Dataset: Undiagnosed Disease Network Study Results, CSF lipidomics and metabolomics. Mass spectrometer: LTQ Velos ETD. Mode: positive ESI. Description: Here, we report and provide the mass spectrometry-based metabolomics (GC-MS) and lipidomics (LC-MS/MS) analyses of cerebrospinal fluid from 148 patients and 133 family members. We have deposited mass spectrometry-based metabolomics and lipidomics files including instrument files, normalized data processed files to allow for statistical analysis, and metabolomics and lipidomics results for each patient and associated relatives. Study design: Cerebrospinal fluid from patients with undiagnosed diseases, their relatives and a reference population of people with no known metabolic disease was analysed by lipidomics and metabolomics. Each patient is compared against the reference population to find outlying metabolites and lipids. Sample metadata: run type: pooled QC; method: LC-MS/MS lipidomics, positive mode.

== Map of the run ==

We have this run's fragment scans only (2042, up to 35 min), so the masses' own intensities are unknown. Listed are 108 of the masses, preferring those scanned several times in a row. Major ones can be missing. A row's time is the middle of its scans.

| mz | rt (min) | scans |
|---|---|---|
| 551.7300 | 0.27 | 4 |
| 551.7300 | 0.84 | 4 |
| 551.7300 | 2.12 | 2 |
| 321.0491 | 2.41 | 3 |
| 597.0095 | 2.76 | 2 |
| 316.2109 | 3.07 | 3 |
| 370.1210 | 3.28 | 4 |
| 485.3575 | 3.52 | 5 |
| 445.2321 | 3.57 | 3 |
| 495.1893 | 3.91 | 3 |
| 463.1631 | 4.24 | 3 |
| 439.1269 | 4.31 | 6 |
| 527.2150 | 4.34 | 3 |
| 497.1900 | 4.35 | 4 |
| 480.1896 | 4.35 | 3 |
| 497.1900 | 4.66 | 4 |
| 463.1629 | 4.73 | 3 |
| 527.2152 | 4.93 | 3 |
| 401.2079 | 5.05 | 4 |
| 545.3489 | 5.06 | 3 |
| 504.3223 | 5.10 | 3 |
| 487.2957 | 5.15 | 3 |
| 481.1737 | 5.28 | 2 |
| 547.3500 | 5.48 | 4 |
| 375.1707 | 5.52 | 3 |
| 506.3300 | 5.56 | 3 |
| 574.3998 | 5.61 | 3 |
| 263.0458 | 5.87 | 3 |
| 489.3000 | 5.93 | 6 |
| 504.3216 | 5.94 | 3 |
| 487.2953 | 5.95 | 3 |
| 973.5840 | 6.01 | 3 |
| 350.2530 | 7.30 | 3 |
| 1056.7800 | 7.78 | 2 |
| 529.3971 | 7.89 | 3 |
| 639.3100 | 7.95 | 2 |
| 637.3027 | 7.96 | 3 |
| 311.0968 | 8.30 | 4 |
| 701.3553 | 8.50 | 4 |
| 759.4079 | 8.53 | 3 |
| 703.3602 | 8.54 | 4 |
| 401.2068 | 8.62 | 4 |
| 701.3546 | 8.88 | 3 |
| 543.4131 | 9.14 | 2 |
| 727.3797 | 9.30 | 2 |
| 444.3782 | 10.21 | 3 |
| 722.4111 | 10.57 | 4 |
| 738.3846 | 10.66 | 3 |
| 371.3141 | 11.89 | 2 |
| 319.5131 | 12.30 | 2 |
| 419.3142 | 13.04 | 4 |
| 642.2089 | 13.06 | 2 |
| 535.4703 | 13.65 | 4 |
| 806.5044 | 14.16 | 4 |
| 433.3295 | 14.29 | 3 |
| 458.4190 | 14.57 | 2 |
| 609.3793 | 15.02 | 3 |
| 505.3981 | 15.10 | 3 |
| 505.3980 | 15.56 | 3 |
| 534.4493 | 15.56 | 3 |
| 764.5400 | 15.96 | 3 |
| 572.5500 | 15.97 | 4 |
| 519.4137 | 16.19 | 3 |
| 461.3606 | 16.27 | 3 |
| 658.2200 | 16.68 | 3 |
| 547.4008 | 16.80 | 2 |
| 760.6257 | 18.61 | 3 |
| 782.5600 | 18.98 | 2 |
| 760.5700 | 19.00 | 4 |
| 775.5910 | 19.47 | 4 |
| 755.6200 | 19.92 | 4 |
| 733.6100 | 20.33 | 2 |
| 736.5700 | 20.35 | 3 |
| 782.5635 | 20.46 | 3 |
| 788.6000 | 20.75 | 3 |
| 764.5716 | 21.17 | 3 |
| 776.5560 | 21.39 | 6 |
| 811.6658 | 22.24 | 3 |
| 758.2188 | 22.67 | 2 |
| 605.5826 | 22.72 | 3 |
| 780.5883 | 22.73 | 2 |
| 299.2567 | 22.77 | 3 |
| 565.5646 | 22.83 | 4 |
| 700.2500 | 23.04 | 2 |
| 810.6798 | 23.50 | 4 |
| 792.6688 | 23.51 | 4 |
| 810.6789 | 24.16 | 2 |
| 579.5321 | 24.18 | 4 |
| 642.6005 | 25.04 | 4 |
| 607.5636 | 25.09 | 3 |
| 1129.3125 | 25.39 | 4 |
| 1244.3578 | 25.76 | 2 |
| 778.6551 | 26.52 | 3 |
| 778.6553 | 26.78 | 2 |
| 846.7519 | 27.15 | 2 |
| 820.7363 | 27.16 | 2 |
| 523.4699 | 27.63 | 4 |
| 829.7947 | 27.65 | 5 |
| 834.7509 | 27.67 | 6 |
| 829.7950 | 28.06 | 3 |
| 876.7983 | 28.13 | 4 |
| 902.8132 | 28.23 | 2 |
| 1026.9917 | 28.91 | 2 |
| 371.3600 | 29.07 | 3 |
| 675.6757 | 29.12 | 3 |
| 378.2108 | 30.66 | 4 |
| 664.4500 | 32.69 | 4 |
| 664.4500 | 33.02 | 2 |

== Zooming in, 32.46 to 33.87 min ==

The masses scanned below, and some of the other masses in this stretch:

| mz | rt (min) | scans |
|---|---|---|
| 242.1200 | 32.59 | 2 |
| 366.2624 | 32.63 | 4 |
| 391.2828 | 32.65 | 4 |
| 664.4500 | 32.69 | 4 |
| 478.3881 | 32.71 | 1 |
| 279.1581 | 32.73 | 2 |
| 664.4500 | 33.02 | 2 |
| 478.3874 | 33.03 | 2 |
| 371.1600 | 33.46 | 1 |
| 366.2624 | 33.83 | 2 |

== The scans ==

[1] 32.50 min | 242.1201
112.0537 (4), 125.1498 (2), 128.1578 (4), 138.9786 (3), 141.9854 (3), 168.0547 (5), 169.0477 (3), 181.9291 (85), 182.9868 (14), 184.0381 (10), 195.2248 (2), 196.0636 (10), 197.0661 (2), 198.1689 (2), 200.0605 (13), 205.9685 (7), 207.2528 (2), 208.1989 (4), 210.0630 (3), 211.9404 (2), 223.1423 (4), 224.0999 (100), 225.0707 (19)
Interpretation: Tentative composition C12H20NO2S+. A better scan would help confirm this. Some main peaks are unassigned, so the spectrum may be mixed.

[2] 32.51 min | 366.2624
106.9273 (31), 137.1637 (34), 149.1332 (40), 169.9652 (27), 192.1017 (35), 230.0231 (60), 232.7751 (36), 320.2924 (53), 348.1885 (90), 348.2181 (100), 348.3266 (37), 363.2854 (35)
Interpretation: Tentative composition C21H36NO4+.

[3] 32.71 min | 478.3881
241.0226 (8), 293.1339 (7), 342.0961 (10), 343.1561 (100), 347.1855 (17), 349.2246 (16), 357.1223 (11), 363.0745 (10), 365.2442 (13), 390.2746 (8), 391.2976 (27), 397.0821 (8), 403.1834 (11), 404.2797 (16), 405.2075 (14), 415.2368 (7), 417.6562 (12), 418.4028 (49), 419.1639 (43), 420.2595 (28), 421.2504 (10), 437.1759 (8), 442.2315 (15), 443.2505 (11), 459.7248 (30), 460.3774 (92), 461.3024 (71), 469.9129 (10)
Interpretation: Tentative composition C29H52NO4+. Some main peaks are unassigned, so the spectrum may be mixed.

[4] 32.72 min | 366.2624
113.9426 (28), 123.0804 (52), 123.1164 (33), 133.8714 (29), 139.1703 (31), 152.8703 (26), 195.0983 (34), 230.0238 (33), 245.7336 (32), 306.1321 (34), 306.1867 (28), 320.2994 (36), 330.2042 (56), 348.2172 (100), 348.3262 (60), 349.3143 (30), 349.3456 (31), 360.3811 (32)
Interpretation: Tentative composition C21H36NO4+. A better scan would help confirm this.

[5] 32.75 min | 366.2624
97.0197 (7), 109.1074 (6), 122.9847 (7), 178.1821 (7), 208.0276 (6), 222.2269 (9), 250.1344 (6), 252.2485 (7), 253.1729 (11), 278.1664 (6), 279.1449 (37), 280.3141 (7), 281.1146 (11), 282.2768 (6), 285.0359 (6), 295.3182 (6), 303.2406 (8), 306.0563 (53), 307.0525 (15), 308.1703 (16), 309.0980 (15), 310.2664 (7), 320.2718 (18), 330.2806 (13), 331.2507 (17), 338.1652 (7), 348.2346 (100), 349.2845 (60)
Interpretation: Tentative composition C21H36NO4+. Some main peaks are unassigned, so the spectrum may be mixed.

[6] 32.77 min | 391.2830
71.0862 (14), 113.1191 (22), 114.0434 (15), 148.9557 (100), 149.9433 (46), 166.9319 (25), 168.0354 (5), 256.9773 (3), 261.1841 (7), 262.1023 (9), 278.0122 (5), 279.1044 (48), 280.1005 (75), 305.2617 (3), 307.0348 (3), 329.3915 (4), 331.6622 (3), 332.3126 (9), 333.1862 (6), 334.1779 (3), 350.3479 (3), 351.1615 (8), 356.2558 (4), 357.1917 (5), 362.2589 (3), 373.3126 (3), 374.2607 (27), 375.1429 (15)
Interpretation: Tentative composition C24H39O4+. A better scan would help confirm this. Some main peaks are unassigned, so the spectrum may be mixed.

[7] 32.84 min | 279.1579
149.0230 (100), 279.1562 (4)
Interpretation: Likely formula C16H22O4 ([M+H]+, ion C16H23O4+). Class: Benzene and substituted derivatives.
Ranked candidates for C16H22O4 [M+H]+:
Octyl hydrogen phthalate, CCCCCCCCOC(=O)c1ccccc1C(=O)O 26%
Dibutyl phthalate, CCCCOC(=O)c1ccccc1C(=O)OCCCC 7%
Diisobutyl phthalate, CC(C)COC(=O)c1ccccc1C(=O)OCC(C)C 7%
not listed 60%
Fragment ions:
279.1562 C16H23O4+ precursor
149.0230 C8H5O3+

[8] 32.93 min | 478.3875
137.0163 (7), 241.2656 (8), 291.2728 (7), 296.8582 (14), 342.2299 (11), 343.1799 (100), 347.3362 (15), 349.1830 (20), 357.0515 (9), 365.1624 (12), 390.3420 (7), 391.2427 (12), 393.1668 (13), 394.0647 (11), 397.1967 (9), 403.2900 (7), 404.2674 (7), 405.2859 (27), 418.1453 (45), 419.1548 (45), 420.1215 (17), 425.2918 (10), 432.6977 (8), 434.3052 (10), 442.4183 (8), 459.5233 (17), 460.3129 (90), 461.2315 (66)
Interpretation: Tentative composition C29H52NO4+. Some main peaks are unassigned, so the spectrum may be mixed.

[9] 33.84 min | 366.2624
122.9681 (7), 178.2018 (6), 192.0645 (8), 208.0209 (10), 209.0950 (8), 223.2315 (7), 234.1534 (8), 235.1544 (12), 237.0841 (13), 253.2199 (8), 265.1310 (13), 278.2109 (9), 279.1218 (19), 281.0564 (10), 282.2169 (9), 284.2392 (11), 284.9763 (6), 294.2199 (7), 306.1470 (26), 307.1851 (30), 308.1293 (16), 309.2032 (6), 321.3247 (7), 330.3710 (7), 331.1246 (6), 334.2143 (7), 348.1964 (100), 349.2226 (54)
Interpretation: Tentative composition C21H36NO4+. Some main peaks are unassigned, so the spectrum may be mixed.

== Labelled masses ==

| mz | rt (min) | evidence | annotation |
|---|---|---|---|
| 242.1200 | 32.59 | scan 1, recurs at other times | tentatively C12H20NO2S+ (the spectrum may be mixed) (perhaps background, or a peak's tail) |
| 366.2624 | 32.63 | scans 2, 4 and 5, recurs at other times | tentatively C21H36NO4+ (perhaps background, or a peak's tail) |
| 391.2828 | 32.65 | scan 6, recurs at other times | tentatively C24H39O4+ (the spectrum may be mixed) (perhaps background, or a peak's tail) |
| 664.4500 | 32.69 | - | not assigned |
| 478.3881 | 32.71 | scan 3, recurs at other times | tentatively C29H52NO4+ (the spectrum may be mixed) (perhaps background, or a peak's tail) |
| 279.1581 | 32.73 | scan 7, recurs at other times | probably C16H22O4 [M+H]+ (perhaps background, or a peak's tail) |
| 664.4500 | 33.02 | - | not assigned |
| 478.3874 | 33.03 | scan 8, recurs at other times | tentatively C29H52NO4+ (the spectrum may be mixed) (perhaps background, or a peak's tail) |
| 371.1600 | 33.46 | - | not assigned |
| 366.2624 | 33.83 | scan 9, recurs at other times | tentatively C21H36NO4+ (the spectrum may be mixed) (perhaps background, or a peak's tail) |